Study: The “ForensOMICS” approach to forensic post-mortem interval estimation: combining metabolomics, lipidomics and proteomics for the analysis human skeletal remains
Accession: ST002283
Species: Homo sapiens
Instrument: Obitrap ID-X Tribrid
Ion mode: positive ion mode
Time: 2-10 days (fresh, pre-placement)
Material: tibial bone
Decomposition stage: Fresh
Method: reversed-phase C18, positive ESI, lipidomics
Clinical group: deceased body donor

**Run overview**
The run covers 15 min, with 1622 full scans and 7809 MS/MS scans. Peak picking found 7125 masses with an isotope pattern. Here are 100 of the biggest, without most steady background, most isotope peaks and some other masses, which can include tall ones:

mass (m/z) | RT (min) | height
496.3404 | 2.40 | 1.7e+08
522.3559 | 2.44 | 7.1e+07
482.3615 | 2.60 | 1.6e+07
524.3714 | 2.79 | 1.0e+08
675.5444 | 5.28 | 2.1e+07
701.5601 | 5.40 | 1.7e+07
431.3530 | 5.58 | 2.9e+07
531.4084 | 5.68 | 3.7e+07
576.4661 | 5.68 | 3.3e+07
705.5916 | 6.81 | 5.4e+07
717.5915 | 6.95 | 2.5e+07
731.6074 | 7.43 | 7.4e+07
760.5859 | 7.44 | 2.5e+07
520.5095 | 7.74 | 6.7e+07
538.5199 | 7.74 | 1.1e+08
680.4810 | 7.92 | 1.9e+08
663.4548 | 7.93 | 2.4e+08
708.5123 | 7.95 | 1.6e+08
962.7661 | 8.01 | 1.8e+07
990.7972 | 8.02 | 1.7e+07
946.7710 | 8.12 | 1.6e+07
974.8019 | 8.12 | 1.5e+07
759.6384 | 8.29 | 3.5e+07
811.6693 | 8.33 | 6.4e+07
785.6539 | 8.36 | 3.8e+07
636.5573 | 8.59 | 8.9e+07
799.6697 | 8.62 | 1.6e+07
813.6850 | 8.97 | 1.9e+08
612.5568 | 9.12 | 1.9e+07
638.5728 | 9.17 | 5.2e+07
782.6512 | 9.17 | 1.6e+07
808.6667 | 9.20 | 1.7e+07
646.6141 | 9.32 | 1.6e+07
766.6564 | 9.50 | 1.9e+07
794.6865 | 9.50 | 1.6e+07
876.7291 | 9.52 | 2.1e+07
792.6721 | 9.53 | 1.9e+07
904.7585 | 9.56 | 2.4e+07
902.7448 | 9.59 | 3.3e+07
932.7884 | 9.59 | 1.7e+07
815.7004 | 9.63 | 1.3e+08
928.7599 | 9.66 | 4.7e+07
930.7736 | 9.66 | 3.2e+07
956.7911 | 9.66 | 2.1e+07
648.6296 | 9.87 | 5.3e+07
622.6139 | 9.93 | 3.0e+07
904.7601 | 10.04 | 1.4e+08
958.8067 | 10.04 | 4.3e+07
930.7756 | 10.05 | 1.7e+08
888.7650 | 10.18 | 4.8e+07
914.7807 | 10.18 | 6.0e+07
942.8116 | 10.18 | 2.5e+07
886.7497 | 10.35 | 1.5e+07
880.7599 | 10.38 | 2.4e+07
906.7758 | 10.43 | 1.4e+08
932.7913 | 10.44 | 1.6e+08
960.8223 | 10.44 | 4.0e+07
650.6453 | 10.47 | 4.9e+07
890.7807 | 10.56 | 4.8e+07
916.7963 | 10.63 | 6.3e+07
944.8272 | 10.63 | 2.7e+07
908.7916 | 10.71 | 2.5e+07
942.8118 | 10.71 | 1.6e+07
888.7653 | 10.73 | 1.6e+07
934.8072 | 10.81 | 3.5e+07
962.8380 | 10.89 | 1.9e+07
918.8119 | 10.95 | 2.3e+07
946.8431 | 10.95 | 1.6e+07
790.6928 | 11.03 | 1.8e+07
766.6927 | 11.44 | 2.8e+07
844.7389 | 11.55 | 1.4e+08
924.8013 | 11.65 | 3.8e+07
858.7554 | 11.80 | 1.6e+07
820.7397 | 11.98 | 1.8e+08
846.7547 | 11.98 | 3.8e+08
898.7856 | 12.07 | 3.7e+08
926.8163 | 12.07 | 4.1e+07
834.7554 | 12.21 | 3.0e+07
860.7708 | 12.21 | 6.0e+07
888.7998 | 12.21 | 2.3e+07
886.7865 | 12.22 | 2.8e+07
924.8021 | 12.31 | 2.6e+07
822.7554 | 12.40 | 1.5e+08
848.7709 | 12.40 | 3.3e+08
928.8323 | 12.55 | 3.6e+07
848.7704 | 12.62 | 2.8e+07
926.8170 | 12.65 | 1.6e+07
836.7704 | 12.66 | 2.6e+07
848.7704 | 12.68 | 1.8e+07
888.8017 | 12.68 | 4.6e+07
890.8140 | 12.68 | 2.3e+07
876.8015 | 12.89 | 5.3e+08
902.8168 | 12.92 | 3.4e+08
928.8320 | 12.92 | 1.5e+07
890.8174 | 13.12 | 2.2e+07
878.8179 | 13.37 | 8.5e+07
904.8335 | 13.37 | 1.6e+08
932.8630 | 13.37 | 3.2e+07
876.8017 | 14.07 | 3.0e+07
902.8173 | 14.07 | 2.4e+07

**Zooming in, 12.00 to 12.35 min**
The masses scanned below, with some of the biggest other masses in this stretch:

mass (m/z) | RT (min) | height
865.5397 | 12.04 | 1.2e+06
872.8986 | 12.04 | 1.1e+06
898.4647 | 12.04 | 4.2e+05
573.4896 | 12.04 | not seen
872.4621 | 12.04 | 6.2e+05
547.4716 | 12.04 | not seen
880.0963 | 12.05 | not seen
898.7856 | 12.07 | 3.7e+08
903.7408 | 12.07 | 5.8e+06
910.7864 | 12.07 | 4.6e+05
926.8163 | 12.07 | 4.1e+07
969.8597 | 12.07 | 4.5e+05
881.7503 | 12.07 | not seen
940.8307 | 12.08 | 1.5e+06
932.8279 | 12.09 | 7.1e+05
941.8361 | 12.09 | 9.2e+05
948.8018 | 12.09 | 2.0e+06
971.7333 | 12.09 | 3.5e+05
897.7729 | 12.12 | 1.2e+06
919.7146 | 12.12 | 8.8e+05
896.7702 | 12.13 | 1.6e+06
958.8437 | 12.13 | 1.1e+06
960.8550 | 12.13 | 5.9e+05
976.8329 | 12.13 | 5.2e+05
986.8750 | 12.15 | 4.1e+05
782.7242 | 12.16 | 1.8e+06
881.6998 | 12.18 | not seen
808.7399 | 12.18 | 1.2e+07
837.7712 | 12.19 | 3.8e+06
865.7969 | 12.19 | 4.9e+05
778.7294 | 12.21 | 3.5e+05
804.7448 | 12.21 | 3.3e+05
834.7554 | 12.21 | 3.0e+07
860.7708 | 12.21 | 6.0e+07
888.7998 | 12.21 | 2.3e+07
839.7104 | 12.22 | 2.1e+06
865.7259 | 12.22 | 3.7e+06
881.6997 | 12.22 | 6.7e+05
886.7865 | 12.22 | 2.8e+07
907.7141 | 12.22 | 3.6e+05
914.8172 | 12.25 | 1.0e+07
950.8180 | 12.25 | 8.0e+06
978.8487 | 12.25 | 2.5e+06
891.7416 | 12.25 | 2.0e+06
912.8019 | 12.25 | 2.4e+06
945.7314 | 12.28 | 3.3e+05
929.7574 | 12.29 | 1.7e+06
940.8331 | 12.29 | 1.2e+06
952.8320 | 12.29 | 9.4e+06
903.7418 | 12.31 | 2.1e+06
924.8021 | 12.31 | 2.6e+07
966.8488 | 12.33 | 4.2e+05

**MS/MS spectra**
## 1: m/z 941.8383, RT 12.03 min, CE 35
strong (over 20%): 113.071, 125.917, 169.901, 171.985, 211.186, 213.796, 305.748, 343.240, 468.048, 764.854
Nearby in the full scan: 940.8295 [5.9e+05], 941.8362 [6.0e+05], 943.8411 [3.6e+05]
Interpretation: Best ion formula, uncertain: C60H110NO6+. What was isolated is the M+1 isotope of that ion.

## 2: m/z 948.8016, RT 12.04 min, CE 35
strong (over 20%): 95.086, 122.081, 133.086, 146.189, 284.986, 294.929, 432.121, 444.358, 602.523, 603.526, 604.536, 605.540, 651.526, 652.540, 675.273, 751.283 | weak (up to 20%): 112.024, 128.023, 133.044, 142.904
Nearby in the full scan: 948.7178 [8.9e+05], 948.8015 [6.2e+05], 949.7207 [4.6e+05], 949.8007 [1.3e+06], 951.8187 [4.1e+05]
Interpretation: Small ions: 133.086 C6H13O3+, 122.081 C4H12NO3+, 95.086 C7H11+. Often a marker: 133.086 (polyethylene glycol unit); isomers are possible. The spectrum may be mixed.

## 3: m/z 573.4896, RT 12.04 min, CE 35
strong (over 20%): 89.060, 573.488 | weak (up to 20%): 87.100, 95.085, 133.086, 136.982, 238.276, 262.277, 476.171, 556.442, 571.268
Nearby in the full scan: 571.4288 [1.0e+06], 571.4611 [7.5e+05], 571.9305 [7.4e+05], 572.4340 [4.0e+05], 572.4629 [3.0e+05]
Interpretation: Best ion formula, uncertain: C37H65O4+. A better scan would help confirm this.

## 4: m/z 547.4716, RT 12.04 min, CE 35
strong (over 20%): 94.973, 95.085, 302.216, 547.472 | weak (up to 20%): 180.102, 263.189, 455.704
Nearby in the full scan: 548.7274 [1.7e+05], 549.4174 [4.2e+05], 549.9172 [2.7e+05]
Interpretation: Best ion formula, uncertain: C35H63O4+. A better scan would help confirm this.

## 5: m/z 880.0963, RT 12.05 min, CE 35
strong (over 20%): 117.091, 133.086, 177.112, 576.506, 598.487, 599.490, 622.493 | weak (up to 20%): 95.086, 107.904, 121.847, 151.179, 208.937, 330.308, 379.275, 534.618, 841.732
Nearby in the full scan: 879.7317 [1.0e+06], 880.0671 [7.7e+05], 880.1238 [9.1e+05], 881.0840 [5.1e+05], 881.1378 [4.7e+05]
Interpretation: Small ions: 133.086 C6H13O3+, 117.091 C6H13O2+, 95.086 C7H11+. Often a marker: 133.086 (polyethylene glycol unit); isomers are possible.

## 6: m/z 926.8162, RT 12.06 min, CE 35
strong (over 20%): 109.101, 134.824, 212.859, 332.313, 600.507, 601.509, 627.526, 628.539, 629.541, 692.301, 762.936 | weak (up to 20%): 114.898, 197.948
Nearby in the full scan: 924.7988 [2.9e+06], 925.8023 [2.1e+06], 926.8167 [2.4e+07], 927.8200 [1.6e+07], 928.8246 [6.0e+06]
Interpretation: Ion formula C59H108NO6+; adduct and structure open.

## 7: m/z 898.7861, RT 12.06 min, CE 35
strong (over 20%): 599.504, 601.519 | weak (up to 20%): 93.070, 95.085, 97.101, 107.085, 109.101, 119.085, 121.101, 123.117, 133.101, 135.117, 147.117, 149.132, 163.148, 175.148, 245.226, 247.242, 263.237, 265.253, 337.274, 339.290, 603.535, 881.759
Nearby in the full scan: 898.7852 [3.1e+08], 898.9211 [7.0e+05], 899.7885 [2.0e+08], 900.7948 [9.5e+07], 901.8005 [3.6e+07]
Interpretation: triacylglycerol; TG 54:5; C57H100O6; [M+NH4]+.
Assigned peaks: 93.070 C7H9+; 95.085 C7H11+; 107.085 C8H11+; 109.101 C8H13+; 121.101 C9H13+; 123.117 C9H15+; 135.117 C10H15+; 263.237 C18H31O+; 265.253 C18H33O+; 599.504 C39H67O4+; 601.519 C39H69O4+; 603.535 C39H71O4+

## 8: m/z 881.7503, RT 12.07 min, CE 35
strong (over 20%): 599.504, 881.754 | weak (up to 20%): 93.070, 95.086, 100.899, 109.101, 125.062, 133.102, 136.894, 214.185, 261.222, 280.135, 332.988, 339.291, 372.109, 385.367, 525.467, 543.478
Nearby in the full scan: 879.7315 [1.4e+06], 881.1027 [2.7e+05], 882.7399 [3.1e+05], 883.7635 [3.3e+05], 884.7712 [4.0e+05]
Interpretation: Small ions: 133.102 C10H13+, 109.101 C8H13+, 95.086 C7H11+, 93.070 C7H9+.

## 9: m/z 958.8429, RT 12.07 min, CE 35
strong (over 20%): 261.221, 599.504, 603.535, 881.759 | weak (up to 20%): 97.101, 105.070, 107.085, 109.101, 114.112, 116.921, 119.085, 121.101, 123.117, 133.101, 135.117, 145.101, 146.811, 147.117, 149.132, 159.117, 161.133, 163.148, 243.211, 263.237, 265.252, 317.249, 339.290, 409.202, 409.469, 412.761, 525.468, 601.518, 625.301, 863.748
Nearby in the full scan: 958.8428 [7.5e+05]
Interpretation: Small ions: 163.148 C12H19+, 149.132 C11H17+, 135.117 C10H15+, 121.101 C9H13+, 109.101 C8H13+.

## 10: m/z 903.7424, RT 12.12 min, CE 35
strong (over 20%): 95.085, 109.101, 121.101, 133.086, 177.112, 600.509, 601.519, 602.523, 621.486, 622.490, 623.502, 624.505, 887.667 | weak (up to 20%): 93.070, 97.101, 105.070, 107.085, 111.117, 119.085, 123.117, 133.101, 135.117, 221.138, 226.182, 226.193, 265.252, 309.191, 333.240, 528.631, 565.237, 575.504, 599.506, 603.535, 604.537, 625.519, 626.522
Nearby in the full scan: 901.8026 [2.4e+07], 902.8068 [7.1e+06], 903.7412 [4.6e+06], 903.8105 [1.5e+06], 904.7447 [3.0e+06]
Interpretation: Appears at about the same time as scan 7, and the two masses fit one molecule, C57H100O6, as [M+NH4]+ there and [M+Na]+ here. So this ion is probably C57H100NaO6+.
Assigned peaks: 93.070 C7H9+; 95.085 C7H11+; 97.101 C7H13+; 105.070 C8H9+; 107.085 C8H11+; 109.101 C8H13+; 111.117 C8H15+; 119.085 C9H11+; 121.101 C9H13+; 123.117 C9H15+; 133.101 C10H13+; 135.117 C10H15+; 265.252 C18H33O+; 333.240 C19H34NaO3+; 575.504 C37H67O4+; 601.519 C39H69O4+; 603.535 C39H71O4+; 625.519 C41H69O4+; 626.522 C39H71NaO4+•

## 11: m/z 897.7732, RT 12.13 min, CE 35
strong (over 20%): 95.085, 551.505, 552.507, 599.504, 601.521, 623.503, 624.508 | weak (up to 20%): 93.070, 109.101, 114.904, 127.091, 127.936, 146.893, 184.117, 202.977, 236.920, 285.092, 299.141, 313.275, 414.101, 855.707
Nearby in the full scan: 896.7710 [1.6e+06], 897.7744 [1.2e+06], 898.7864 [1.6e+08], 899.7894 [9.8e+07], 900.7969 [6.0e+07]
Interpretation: Best ion formula, uncertain: C61H101O4+. A better scan would help confirm this. (p = 0.69).
Assigned peaks: 93.070 C7H9+; 95.085 C7H11+; 109.101 C8H13+; 551.505 C35H67O4+; 599.504 C39H67O4+; 601.521 C39H69O4+; 623.503 C41H67O4+; 624.508 C41H68O4+•

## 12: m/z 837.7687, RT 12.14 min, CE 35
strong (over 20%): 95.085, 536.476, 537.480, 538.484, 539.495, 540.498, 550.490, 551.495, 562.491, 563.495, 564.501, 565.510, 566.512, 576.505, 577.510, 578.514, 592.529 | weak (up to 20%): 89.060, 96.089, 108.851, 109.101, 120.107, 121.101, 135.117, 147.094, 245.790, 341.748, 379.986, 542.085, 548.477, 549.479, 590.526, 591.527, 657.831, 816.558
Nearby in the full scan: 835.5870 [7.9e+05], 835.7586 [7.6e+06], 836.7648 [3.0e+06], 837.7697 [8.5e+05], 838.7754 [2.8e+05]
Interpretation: Ion formula C51H101N2O6+; adduct and structure open. This ion alone may not settle the call.

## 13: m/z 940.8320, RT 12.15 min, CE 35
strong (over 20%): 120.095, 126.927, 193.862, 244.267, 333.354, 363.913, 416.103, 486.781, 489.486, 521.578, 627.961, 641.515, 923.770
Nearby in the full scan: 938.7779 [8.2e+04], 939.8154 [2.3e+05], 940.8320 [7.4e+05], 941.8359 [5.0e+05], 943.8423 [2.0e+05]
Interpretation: Best ion formula, uncertain: C60H110NO6+. Much of the strong signal is not assigned to this ion.

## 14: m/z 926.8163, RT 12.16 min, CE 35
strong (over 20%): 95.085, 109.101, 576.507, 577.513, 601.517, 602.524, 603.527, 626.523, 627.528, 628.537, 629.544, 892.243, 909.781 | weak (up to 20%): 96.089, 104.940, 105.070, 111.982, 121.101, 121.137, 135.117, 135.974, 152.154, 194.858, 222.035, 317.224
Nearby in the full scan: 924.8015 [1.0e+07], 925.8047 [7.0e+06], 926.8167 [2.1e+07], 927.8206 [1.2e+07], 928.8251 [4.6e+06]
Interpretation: Ion formula C59H108NO6+; adduct and structure open.

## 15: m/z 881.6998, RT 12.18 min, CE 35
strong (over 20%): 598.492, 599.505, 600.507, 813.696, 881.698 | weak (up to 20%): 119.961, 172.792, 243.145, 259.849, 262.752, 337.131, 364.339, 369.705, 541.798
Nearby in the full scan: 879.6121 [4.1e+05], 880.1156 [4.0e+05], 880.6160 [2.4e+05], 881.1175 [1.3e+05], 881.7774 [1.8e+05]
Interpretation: Best ion formula, uncertain: C54H98KO6+. This ion alone may not settle the call.

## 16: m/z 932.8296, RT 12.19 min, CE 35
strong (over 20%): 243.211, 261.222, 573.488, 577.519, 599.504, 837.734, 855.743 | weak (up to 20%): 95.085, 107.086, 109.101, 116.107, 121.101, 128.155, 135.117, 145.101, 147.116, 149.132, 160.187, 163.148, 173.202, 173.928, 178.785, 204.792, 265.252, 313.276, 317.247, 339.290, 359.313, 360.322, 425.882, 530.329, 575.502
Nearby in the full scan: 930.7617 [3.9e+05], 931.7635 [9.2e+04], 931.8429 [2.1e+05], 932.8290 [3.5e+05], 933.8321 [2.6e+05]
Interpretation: Small ions: 163.148 C12H19+, 149.132 C11H17+, 145.101 C11H13+, 135.117 C10H15+, 121.101 C9H13+, 116.107 C6H14NO+, 107.086 C8H11+, 95.085 C7H11+.

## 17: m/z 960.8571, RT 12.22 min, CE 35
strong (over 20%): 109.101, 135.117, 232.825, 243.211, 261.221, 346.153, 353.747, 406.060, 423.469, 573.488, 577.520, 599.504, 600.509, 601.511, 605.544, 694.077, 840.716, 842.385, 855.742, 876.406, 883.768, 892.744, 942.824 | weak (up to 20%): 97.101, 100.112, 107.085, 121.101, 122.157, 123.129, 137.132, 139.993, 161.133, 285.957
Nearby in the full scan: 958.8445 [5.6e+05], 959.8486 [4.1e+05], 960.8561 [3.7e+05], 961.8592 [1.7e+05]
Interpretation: Small ions: 161.133 C12H17+, 137.132 C10H17+, 135.117 C10H15+, 121.101 C9H13+, 109.101 C8H13+, 107.085 C8H11+, 100.112 C6H14N+, 97.101 C7H13+.

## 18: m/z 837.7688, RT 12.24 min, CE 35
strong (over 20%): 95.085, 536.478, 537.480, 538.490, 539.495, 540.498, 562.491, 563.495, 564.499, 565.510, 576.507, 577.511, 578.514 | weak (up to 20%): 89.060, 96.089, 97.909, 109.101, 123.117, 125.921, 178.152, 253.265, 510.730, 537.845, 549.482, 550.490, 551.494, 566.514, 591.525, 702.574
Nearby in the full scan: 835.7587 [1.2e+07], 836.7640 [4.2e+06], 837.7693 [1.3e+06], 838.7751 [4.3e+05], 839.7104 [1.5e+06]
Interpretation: Ion formula C51H101N2O6+; adduct and structure open. This ion alone may not settle the call.

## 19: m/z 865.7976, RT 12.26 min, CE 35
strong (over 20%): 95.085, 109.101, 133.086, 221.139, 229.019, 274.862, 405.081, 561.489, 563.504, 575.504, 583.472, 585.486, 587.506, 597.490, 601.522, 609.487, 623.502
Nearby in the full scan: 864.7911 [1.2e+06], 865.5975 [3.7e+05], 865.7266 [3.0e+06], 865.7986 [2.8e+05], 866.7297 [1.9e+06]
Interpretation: Ion formula C53H105N2O6+; adduct and structure open. This ion alone may not settle the call. The spectrum may be mixed.

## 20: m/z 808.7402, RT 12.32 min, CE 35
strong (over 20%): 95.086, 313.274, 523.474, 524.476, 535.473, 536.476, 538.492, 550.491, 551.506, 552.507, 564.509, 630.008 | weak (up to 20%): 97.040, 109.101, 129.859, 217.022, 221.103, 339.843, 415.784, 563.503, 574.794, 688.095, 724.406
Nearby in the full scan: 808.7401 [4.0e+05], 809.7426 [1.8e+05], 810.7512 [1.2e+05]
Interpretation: Lipid: TG 47:1 (C50H94O6, [M+NH4]+). Only the total of carbons and double bonds is known.
Assigned peaks: 95.086 C7H11+; 109.101 C8H13+; 221.103 C9H17O6+; 313.274 C19H37O3+; 523.474 C33H63O4+; 535.473 C34H63O4+; 563.503 C36H67O4+

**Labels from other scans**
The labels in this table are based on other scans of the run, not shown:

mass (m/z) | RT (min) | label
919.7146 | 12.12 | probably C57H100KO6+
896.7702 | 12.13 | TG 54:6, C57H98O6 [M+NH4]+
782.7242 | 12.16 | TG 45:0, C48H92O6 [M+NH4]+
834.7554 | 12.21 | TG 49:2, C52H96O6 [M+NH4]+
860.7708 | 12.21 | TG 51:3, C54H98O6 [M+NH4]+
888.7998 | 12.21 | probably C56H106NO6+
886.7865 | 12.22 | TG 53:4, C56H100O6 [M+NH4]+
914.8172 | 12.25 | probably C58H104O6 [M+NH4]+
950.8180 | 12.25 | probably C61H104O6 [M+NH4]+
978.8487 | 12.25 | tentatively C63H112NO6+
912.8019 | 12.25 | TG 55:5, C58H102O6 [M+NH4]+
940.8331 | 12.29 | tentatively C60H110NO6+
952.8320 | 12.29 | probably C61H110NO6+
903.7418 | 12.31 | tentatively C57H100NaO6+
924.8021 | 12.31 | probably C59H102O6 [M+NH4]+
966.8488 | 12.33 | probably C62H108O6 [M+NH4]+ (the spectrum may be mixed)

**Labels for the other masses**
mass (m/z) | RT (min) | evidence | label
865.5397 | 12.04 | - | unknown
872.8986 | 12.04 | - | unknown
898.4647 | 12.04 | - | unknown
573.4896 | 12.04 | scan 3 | tentatively C37H65O4+ (not in the survey scan, so doubtful)
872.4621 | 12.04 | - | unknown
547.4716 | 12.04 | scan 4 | tentatively C35H63O4+ (not in the survey scan, so doubtful)
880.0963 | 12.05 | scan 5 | unknown
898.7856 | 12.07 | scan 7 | TG 54:5, C57H100O6 [M+NH4]+
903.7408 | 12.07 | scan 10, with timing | probably [M+Na]+ of the molecule that gives 898.7856 (TG 54:5)
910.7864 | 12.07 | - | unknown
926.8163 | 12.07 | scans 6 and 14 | probably C59H108NO6+
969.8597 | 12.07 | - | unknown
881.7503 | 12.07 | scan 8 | unknown
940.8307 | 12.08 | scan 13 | tentatively C60H110NO6+ (the spectrum may be mixed)
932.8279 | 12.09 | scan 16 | unknown
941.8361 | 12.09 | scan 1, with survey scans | probably an isotope peak of 940.8307
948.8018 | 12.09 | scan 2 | unknown
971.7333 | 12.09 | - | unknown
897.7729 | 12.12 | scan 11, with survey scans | probably an isotope peak of 896.7702, and not the ion that its scan alone suggests
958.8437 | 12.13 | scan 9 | unknown
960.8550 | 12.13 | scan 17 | unknown
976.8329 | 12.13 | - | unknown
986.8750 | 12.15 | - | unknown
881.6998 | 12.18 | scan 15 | tentatively C54H98KO6+ (not in the survey scan, so doubtful)
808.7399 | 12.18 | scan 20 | TG 47:1, C50H94O6 [M+NH4]+
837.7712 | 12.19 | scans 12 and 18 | probably C51H101N2O6+
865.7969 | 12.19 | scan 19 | probably C53H105N2O6+ (the spectrum may be mixed)
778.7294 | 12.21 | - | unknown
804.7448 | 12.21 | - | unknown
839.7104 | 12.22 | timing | probably [M+Na]+ of the molecule that gives 834.7554 (TG 49:2)
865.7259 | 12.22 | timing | probably [M+Na]+ of the molecule that gives 860.7708 (TG 51:3)
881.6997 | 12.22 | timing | probably [M+K]+ of the molecule that gives 860.7708 (TG 51:3)
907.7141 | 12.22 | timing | probably [M+K]+ of the molecule that gives 886.7865 (TG 53:4)
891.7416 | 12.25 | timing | probably [M+Na]+ of the molecule that gives 886.7865 (TG 53:4)
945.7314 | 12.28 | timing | probably [M+K]+ of the molecule that gives 924.8021 (C59H102O6)
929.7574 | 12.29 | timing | probably [M+Na]+ of the molecule that gives 924.8021 (C59H102O6)

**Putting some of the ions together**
- At 12.07 min, 2 masses probably come from one molecule, TG 54:5 (C57H100O6): 898.7856 [M+NH4]+ and 903.7408 [M+Na]+.
- At 12.21 min, 3 masses probably come from one molecule, TG 51:3 (C54H98O6): 860.7708 [M+NH4]+, 865.7259 [M+Na]+ and 881.6997 [M+K]+.
- At 12.21 min, 2 masses probably come from one molecule, TG 49:2 (C52H96O6): 834.7554 [M+NH4]+ and 839.7104 [M+Na]+.
- At 12.22 min, 3 masses probably come from one molecule, TG 53:4 (C56H100O6): 886.7865 [M+NH4]+, 891.7416 [M+Na]+ and 907.7141 [M+K]+.
- At 12.31 min, 3 masses probably come from one molecule, C59H102O6: 924.8021 [M+NH4]+, 929.7574 [M+Na]+ and 945.7314 [M+K]+.